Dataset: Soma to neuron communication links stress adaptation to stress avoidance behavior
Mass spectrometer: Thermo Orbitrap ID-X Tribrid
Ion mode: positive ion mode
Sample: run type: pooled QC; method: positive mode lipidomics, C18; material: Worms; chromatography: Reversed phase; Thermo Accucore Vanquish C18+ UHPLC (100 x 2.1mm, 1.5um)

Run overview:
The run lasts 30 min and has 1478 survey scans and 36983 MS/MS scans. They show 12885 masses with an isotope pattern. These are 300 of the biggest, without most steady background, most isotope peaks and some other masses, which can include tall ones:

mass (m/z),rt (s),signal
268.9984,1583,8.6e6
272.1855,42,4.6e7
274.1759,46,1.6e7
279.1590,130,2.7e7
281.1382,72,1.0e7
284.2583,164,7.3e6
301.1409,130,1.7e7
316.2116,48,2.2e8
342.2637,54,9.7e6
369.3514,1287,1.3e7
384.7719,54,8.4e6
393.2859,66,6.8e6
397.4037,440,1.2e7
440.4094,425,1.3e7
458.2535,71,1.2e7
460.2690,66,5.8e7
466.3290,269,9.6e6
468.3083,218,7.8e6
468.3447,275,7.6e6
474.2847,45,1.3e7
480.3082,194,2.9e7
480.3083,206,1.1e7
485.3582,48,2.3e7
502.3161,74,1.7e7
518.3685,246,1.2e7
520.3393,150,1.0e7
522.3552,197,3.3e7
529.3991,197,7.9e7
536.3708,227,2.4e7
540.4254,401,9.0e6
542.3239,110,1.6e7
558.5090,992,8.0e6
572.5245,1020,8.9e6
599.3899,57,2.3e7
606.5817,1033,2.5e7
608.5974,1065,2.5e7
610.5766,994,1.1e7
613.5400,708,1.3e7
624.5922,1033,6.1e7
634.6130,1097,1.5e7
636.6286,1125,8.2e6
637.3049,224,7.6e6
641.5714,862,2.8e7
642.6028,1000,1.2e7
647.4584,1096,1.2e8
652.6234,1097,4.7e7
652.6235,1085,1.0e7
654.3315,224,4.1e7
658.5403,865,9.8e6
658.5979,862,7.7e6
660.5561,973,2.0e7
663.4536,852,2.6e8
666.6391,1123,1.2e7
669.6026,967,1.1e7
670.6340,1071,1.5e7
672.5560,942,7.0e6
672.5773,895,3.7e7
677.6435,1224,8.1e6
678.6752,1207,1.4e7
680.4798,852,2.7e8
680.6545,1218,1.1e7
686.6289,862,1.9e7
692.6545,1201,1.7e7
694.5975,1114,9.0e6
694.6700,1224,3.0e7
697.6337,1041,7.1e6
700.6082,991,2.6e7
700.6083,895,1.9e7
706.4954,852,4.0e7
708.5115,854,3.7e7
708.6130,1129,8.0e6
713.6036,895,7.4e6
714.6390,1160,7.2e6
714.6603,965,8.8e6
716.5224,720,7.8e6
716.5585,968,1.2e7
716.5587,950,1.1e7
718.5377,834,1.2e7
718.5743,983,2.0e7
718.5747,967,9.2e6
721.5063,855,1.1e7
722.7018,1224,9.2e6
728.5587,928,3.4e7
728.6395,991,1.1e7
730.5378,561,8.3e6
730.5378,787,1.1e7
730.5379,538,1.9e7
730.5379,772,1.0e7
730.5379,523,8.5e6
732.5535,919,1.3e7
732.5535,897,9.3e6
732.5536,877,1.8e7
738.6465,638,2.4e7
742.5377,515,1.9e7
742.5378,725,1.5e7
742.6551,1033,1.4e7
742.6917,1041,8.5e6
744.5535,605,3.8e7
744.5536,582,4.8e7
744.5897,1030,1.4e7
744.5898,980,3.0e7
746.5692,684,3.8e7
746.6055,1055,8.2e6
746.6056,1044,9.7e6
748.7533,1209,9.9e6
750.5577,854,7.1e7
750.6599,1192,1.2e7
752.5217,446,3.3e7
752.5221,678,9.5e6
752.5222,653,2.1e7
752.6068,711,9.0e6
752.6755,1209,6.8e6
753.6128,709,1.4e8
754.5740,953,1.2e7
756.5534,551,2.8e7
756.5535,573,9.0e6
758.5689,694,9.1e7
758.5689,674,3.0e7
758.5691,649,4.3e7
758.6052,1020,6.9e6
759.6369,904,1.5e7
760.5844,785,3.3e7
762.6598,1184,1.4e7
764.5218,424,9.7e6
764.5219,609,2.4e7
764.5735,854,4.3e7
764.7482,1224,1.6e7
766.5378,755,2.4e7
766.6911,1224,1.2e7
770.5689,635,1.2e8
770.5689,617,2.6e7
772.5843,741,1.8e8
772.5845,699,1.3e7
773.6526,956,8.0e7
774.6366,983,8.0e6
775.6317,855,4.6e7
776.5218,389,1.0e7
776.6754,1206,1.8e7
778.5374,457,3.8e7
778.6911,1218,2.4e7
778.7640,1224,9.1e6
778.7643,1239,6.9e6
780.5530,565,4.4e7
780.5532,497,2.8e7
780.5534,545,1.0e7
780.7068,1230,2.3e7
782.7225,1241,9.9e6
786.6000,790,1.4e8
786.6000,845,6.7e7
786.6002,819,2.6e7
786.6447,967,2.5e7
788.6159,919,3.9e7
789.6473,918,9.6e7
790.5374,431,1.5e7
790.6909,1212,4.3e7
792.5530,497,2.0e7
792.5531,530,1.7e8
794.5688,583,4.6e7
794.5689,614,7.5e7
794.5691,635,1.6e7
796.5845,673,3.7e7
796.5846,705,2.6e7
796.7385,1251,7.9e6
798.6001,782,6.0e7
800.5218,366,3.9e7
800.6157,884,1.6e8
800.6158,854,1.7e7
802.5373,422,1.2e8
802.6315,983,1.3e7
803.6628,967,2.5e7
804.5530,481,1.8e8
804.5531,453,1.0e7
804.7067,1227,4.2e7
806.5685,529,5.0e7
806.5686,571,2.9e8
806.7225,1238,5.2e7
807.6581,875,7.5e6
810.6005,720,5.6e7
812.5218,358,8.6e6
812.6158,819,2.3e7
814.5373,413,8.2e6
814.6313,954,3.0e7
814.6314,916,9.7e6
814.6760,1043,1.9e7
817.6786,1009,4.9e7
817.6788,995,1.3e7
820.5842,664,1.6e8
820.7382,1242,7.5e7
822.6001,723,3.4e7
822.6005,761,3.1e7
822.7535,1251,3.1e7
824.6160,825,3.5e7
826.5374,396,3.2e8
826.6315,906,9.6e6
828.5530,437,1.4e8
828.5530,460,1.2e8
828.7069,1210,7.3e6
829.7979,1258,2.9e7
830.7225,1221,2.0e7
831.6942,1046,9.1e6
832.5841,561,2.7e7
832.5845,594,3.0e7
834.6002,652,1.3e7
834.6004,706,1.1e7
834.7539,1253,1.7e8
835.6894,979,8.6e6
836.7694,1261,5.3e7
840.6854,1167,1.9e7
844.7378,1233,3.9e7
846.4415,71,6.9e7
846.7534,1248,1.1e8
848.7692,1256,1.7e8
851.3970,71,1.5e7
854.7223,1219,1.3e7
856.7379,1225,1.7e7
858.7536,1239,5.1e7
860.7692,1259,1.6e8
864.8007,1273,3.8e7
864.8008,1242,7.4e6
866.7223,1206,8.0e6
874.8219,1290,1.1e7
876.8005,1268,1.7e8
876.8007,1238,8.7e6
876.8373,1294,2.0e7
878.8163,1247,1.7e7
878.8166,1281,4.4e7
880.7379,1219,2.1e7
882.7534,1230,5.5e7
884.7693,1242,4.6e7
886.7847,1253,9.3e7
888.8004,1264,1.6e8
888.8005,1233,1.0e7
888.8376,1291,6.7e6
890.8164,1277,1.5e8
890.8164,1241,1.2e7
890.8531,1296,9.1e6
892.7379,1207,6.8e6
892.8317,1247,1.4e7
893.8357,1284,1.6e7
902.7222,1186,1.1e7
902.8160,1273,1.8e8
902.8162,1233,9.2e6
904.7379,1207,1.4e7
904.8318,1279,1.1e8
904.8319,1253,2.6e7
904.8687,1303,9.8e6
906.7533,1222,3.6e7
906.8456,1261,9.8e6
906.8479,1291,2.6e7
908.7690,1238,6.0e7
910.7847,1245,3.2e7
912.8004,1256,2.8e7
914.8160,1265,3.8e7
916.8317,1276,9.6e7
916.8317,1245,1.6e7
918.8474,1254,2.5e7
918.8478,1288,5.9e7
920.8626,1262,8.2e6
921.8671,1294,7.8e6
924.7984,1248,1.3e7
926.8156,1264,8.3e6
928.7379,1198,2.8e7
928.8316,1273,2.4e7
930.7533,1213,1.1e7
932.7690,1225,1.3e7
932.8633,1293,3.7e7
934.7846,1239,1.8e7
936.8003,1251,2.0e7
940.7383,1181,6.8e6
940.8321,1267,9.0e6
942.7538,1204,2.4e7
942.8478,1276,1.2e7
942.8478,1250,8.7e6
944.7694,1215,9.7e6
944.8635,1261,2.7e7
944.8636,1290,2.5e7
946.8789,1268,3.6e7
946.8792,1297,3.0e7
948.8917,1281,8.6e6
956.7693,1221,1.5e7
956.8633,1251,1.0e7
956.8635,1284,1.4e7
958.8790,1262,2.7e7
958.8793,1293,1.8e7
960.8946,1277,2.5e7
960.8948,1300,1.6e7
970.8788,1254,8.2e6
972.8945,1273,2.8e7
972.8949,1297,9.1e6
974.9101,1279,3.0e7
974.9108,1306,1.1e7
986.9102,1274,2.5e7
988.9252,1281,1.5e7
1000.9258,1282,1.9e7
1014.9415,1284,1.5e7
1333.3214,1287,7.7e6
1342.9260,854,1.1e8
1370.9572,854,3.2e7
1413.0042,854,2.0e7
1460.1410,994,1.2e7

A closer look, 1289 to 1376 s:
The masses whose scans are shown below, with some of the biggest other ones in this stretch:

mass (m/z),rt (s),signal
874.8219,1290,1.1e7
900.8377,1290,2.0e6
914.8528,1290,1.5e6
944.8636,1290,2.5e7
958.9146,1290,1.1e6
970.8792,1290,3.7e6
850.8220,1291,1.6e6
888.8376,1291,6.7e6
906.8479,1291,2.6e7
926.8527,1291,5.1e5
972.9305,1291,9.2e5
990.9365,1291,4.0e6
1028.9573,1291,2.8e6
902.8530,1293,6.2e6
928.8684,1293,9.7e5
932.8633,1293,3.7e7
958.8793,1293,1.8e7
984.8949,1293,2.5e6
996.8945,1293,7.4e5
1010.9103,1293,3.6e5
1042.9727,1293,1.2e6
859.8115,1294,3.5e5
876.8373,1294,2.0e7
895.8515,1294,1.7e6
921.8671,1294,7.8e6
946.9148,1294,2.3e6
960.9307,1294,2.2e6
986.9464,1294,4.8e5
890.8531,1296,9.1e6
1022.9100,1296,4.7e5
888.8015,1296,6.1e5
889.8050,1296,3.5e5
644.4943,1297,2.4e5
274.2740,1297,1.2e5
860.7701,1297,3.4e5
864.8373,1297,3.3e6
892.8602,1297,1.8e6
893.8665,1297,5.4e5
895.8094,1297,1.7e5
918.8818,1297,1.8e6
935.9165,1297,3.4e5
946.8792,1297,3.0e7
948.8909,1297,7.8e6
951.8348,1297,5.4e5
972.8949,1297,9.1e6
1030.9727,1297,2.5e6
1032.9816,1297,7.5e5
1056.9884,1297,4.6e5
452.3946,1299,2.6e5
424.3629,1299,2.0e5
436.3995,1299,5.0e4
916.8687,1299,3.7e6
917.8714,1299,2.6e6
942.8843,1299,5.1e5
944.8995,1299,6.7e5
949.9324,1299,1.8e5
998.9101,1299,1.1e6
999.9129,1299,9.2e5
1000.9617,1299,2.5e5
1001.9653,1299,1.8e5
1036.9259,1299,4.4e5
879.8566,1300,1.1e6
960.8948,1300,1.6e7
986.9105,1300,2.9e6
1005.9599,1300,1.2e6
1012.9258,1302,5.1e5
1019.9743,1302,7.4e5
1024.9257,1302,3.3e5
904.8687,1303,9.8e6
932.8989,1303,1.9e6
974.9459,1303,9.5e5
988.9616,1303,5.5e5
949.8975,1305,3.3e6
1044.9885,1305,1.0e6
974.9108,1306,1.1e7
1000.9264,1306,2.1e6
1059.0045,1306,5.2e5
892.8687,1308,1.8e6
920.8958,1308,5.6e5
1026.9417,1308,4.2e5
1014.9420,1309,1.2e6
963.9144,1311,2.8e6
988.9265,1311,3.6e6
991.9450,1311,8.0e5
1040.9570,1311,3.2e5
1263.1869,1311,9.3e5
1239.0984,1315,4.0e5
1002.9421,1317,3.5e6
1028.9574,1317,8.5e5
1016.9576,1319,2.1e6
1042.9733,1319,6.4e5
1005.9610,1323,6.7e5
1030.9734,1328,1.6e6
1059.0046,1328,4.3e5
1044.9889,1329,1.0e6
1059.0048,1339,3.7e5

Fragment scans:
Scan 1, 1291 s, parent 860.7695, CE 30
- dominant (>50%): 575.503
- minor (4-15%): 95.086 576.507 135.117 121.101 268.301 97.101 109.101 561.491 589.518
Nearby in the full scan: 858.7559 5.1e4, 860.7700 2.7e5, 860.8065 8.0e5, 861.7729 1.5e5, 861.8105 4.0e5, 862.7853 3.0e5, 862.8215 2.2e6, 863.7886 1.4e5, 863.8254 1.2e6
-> Likely formula C54H98O6 ([M+NH4]+, ion C54H102NO6+). Confidence 0.95.

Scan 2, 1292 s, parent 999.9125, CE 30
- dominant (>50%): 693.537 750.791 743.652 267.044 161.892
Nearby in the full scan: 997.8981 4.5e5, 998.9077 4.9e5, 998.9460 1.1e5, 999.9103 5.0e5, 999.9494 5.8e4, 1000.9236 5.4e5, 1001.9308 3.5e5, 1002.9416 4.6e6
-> Tentative composition C64H120NO6+. What was isolated is the M+1 isotope of that ion.

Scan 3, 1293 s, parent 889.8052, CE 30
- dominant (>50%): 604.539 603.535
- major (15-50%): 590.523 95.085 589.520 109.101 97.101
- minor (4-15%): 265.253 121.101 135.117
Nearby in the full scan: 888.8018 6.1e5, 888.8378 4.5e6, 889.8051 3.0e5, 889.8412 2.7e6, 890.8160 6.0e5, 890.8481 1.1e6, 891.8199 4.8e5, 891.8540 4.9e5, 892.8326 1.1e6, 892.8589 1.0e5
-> The ion is C56H106NO6+. What was isolated is the M+1 isotope of that ion. The spectrum may be mixed.

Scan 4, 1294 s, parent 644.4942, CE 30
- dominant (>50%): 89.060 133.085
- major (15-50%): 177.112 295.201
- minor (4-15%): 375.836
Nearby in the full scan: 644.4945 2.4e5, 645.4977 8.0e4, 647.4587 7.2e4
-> Tentatively CCCCCCCCCCCCOCCOCCOCCOCCOCCOCCOCCOCCOCCOCCO or a related isomer (C32H66O11, [M+NH4]+). Confidence 0.52.

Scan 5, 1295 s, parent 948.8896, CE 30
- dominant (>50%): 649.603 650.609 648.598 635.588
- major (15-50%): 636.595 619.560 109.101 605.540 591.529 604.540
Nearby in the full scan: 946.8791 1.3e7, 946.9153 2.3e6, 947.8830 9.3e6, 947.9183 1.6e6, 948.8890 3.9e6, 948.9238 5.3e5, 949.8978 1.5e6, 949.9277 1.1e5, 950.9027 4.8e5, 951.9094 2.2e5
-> Tentative composition C60H116NO6+. What was isolated is the M+2 isotope of that ion.

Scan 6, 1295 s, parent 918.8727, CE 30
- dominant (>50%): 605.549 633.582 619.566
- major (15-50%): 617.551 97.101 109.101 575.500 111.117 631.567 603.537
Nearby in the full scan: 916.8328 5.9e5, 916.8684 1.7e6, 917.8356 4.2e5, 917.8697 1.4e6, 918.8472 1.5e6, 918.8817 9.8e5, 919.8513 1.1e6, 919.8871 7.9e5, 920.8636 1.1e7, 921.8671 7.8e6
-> By mass alone: 111.117 C8H15+, 109.101 C8H13+, 97.101 C7H13+. The spectrum may be mixed.

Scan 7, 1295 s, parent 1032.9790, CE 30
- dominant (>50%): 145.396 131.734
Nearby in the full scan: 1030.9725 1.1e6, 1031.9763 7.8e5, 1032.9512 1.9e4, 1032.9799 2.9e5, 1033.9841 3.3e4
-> Tentative composition C66H128NO6+. What was isolated is the M+2 isotope of that ion.

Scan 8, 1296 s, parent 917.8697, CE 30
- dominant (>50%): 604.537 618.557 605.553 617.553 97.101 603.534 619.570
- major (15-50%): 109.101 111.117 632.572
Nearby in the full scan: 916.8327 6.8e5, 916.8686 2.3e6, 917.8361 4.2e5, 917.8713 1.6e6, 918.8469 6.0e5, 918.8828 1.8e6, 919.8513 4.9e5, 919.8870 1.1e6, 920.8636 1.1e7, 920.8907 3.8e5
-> Tentative composition C59H114NO5+. What was isolated is the M+1 isotope of that ion. Confidence 0.84.

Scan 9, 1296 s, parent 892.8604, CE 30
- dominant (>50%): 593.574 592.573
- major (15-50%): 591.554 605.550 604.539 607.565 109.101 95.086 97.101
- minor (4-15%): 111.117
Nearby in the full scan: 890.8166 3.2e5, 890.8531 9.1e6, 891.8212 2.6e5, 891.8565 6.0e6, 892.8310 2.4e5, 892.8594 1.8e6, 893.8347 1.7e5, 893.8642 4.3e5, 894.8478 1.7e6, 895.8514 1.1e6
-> The ion is C57H112NO5+. What was isolated is the M+2 isotope of that ion. Confidence 0.95.

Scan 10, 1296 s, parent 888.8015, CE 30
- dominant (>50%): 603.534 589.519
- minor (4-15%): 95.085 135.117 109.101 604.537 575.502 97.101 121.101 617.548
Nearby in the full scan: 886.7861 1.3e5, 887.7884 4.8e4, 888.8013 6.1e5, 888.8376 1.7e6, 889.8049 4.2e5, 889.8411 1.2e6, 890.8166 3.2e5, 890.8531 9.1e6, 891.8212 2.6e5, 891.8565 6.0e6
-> C56H102O6, [M+NH4]+: TG 53:3 or an isomer (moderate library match).

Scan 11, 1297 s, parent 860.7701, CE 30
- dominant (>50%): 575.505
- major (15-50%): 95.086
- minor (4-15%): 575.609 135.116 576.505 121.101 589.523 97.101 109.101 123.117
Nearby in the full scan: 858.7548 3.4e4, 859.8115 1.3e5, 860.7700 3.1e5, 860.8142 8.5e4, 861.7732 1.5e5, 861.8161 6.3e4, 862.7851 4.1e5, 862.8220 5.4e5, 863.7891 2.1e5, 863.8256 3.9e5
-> [M+NH4]+ of TG 51:3, C54H98O6 (rule-based lipid annotation).

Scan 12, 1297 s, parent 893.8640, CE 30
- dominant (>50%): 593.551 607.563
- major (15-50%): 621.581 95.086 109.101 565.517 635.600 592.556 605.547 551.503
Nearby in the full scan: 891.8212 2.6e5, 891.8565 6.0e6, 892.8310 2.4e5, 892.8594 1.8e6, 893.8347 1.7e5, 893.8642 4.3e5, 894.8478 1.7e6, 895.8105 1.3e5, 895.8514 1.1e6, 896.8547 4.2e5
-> Tentative composition C56H113N2O5+. Another ion of the same compound would help confirm this. Confidence 0.89.

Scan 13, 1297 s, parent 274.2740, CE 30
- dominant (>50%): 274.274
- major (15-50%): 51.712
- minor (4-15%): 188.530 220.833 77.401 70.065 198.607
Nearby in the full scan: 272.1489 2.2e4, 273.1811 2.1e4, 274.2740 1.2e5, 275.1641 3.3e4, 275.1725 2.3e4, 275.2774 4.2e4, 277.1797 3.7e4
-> Tentative composition C16H36NO2+. Another ion of the same compound would help confirm this.

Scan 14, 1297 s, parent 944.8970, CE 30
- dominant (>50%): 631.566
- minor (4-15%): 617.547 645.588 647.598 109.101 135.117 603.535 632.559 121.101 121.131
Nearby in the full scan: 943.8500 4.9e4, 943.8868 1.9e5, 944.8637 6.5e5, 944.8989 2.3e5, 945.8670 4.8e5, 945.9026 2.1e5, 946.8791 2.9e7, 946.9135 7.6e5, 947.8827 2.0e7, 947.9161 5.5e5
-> Likely formula C61H114O5 ([M+NH4]+, ion C61H118NO5+). This scan alone may not settle the call. Confidence 0.75. The spectrum may be mixed.

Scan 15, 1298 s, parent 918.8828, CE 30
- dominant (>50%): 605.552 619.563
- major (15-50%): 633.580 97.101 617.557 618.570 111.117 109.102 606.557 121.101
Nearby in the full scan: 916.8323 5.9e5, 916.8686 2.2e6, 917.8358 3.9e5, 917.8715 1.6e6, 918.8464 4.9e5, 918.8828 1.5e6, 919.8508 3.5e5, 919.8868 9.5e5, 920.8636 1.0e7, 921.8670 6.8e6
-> The ion is C59H116NO5+. This scan alone may not settle the call. Confidence 0.93.

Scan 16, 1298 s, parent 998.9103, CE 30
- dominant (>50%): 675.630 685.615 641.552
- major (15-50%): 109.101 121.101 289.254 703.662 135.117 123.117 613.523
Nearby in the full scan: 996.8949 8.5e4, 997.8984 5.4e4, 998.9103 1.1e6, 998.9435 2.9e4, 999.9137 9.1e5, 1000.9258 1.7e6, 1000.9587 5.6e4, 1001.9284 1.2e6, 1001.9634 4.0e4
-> triacylglycerol; TG 61:4; C64H116O6; [M+NH4]+. Only the total of carbons and double bonds is known.

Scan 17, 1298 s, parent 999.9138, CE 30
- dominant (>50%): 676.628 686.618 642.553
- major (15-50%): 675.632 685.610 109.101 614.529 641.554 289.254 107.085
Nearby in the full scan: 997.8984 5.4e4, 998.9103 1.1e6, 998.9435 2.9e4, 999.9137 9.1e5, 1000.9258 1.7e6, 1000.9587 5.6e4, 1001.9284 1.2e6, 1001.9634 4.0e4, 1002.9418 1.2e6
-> The ion is C64H120NO6+. What was isolated is the M+1 isotope of that ion.

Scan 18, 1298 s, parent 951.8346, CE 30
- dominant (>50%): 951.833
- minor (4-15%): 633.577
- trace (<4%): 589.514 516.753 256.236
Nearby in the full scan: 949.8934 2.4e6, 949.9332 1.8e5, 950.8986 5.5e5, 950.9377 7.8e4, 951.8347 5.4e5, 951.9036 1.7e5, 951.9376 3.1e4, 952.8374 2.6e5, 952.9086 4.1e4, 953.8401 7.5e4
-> Tentative composition C60H112NaO6+. Confidence 0.57.

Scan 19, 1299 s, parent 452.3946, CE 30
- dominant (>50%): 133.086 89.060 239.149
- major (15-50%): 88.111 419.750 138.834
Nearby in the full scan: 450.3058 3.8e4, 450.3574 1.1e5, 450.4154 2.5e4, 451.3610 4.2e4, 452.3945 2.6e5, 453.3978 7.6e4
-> The ion is C24H54NO6+. Confidence 0.99.

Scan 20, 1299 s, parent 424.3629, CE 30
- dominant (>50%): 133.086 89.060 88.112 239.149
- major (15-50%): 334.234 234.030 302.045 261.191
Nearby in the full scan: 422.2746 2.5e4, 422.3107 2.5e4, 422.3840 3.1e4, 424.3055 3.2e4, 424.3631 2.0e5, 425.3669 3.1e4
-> Tentative composition C22H50NO6+. Confidence 0.75.

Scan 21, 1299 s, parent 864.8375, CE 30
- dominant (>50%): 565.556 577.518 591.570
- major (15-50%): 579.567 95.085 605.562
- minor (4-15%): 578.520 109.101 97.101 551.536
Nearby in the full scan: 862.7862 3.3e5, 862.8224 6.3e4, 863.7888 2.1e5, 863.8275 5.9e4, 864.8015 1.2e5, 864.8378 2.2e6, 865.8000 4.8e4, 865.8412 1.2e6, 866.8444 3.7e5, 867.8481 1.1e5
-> Tentative composition C55H110NO5+. This scan alone may not settle the call.

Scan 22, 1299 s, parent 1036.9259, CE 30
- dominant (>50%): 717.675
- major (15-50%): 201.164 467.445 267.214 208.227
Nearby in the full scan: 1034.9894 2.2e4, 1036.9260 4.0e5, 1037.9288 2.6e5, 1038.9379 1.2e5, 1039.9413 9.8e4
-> Tentative composition C67H122NO6+.

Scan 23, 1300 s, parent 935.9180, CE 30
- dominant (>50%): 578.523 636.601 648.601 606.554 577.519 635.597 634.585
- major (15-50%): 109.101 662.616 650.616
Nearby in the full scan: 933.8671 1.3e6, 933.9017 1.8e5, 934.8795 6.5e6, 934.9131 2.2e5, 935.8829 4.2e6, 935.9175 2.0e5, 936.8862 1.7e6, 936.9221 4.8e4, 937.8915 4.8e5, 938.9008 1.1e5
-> By mass alone: 109.101 C8H13+. The spectrum may be mixed.

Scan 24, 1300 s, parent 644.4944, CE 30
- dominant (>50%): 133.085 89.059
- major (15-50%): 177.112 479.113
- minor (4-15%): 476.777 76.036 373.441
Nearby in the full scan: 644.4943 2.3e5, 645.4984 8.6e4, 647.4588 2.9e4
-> Likely formula C32H66O11 ([M+NH4]+, ion C32H70NO11+). Confidence 0.85.
Possible structures for C32H66O11 [M+NH4]+ (probability): CCCCCCCCCCCCOCCOCCOCCOCCOCCOCCOCCOCCOCCOCCO: 37%; CC(C)CC(C)CC(CC(C)C)OCCOCCOCCOCCOCCOCCOCCOCCOCCOCCO: 6%; CCCCCCCCCCC(C)OCCOCCOCCOCCOCCOCCOCCOCCOCCOCCO (in silico): 4%; none of these: 53%

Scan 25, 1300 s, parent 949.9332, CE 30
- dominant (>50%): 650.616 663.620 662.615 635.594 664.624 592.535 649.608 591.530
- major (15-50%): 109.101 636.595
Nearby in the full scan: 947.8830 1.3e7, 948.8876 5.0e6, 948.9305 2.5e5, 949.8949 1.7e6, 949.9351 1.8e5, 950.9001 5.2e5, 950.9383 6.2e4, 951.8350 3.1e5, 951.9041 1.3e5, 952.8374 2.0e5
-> By mass alone: 109.101 C8H13+. The spectrum may be mixed.

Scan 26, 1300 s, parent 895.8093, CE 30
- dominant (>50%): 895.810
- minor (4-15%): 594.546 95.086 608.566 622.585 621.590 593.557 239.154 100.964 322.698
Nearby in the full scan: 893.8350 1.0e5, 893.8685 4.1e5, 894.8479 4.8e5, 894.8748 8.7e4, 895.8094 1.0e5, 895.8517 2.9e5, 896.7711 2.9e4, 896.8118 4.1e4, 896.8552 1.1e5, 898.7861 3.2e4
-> Tentative composition C57H108NaO5+. Another ion of the same compound would help confirm this. The spectrum may be mixed.

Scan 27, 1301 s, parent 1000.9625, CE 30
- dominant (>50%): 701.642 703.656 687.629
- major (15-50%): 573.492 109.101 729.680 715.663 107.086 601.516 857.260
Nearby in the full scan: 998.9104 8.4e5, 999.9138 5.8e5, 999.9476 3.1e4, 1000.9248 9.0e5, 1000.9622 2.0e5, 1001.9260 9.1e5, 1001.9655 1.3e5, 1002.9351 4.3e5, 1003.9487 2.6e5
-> Tentative composition C65H126NO5+. The spectrum may be mixed.

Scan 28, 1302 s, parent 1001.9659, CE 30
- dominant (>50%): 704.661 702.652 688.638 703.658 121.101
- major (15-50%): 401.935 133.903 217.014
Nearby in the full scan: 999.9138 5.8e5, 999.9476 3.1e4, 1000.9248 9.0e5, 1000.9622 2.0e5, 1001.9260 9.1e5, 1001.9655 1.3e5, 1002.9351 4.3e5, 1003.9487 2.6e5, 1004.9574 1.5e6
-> The ion is C65H126NO5+. What was isolated is the M+1 isotope of that ion. The spectrum may be mixed.

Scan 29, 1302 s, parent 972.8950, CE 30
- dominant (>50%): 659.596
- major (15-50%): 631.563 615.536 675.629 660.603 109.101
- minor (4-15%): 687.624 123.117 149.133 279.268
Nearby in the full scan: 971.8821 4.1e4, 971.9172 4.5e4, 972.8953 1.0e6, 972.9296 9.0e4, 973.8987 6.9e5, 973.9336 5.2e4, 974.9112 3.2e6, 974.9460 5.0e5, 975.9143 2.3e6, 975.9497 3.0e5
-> [M+NH4]+ of TG 59:3, C62H114O6 (rule-based lipid annotation).

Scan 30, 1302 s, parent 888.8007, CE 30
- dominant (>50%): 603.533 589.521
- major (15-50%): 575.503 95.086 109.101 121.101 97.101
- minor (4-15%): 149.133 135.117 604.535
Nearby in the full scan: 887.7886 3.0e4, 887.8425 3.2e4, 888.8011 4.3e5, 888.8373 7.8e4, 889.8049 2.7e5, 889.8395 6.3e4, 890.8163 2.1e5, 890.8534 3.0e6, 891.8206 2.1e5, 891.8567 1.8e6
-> Lipid: TG 53:3 (C56H102O6, [M+NH4]+).

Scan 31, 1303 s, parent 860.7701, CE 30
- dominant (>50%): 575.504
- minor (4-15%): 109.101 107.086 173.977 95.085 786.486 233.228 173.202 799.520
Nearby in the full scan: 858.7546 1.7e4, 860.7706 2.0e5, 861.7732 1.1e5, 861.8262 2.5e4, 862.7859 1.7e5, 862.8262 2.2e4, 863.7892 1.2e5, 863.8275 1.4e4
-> Lipid: TG 51:3 (C54H98O6, [M+NH4]+).

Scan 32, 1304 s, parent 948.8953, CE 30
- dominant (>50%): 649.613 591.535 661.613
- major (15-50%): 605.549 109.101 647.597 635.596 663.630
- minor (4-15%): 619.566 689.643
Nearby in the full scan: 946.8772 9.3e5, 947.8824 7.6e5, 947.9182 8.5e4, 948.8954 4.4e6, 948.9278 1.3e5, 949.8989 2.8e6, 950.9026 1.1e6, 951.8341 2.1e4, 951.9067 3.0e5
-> triacylglycerol; TG 57:1; C60H114O6; [M+NH4]+. Sum composition; the individual chains are not resolved.

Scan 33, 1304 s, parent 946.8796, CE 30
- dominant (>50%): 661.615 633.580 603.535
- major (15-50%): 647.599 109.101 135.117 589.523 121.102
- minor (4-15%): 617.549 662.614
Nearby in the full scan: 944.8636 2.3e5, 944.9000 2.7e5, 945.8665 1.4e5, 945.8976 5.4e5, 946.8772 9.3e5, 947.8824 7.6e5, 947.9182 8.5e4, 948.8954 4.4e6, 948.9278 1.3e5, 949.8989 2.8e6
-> Level 3: TG 57:2 | C60H112O6 | [M+NH4]+.

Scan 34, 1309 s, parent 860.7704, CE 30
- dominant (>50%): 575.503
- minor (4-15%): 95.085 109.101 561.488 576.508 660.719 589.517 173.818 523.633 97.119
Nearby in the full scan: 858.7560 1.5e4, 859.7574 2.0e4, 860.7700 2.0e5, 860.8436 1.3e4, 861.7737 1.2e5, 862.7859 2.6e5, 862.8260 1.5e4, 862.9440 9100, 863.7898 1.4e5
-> Lipid: TG 51:3 (C54H98O6, [M+NH4]+).

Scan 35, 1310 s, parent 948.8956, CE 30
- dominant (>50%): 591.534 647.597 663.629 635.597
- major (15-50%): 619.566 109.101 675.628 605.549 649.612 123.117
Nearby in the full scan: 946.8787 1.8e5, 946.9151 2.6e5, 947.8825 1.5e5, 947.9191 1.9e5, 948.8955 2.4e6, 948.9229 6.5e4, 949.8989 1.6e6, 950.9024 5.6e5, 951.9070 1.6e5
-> [M+NH4]+ of TG 57:1, C60H114O6 (rule-based lipid annotation).

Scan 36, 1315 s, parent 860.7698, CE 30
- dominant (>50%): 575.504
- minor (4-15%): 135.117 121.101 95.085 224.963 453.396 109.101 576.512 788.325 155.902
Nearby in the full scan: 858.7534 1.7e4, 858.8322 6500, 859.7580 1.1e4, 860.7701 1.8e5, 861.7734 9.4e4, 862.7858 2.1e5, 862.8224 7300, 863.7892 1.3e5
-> Lipid: TG 51:3 (C54H98O6, [M+NH4]+).

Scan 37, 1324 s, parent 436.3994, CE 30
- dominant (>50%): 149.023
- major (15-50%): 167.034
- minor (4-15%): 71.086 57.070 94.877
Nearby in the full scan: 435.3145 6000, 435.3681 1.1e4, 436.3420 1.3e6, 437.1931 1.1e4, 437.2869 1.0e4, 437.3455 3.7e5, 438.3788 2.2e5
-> Tentative composition C24H54NO5+. This spectrum alone may not be enough to confirm it. The spectrum may be mixed.

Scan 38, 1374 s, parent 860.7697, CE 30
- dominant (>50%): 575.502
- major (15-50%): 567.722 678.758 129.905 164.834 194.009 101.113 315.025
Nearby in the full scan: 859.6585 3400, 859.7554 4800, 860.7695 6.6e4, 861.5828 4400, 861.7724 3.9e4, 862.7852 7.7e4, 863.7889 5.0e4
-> Level 3: TG 51:3 | C54H98O6 | [M+NH4]+.

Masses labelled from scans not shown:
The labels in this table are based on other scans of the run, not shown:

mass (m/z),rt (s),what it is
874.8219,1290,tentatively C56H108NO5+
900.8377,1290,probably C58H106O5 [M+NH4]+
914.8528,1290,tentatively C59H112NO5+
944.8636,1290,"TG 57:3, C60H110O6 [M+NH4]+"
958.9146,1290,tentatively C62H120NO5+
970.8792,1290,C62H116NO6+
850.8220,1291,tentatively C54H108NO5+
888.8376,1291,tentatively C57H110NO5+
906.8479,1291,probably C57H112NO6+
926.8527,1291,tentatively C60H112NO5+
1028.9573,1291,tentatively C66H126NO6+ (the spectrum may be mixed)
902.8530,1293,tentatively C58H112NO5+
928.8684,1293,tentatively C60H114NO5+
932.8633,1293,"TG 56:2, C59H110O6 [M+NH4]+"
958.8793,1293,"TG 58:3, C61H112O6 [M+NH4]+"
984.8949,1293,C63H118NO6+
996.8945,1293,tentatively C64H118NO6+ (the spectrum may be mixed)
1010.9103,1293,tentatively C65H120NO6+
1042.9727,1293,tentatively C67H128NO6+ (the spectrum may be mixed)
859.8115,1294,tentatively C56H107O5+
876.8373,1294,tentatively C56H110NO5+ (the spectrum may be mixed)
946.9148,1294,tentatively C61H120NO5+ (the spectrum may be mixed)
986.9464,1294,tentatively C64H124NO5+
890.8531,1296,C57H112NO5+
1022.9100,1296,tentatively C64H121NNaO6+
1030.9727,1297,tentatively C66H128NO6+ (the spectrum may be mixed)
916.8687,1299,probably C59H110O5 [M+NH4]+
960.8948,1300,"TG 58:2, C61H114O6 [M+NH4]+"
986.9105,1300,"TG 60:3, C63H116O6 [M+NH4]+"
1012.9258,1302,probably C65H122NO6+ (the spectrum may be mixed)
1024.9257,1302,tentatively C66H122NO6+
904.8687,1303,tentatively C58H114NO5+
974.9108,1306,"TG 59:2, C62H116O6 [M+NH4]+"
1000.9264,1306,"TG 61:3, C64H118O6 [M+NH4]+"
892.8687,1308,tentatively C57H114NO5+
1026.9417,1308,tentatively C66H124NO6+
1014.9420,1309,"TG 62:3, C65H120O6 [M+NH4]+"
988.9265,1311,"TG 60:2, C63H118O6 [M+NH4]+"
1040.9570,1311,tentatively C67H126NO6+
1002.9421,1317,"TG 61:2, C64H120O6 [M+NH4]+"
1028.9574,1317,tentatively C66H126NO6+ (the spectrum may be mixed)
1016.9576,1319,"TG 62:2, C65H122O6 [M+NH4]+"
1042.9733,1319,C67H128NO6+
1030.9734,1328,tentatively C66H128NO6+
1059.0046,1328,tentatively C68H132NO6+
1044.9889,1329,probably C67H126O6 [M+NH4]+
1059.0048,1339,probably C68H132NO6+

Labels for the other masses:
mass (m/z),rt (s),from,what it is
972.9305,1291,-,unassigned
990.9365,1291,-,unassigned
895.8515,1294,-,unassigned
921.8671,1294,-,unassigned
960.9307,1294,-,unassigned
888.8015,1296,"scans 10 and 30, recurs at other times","TG 53:3, C56H102O6 [M+NH4]+ (perhaps background, or a peak's tail)"
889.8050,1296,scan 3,perhaps an isotope peak of C56H106NO6+
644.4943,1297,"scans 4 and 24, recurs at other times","tentatively CCCCCCCCCCCCOCCOCCOCCOCCOCCOCCOCCOCCOCCOCCO or an isomer, C32H66O11 [M+NH4]+, usually a lab contaminant (perhaps background, or a peak's tail)"
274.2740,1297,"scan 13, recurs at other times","tentatively C16H36NO2+ (perhaps background, or a peak's tail)"
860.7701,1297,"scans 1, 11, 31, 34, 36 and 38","TG 51:3, C54H98O6 [M+NH4]+"
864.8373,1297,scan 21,tentatively C55H110NO5+
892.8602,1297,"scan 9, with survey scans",probably an isotope peak of 890.8531
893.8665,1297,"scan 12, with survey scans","probably an isotope peak of 890.8531, and not the ion that its scan alone suggests"
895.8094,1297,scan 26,tentatively C57H108NaO5+ (the spectrum may be mixed)
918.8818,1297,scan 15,probably C59H116NO5+
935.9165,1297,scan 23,unassigned
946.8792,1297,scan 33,"TG 57:2, C60H112O6 [M+NH4]+"
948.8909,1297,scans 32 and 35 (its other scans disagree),"TG 57:1, C60H114O6 [M+NH4]+"
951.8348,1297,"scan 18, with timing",probably [M+Na]+ of the molecule that gives 946.8792 (TG 57:2)
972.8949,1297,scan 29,"TG 59:3, C62H114O6 [M+NH4]+"
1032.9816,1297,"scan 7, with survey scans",probably an isotope peak of 1030.9727
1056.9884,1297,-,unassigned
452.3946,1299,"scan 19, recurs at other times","C24H54NO6+ (perhaps background, or a peak's tail)"
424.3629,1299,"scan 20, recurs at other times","tentatively C22H50NO6+ (perhaps background, or a peak's tail)"
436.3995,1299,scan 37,tentatively C24H54NO5+ (the spectrum may be mixed)
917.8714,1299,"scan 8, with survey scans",probably an isotope peak of 916.8687
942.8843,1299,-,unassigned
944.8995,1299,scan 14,probably C61H114O5 [M+NH4]+ (the spectrum may be mixed)
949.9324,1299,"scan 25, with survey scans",probably an isotope peak of 946.9148
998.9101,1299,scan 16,"TG 61:4, C64H116O6 [M+NH4]+"
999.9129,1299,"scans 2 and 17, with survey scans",probably an isotope peak of 998.9101
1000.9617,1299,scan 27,tentatively C65H126NO5+ (the spectrum may be mixed)
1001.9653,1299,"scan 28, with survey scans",probably an isotope peak of 1000.9617
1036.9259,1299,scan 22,tentatively C67H122NO6+
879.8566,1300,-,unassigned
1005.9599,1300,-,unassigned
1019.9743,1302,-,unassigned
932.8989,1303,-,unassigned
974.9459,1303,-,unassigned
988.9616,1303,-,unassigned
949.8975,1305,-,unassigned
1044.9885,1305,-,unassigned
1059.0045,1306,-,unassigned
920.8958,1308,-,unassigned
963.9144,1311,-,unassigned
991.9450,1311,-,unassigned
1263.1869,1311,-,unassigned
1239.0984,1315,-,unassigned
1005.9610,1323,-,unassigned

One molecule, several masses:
- At 1297 s, 2 masses probably come from one molecule, TG 57:2 (C60H112O6): 946.8792 [M+NH4]+ and 951.8348 [M+Na]+.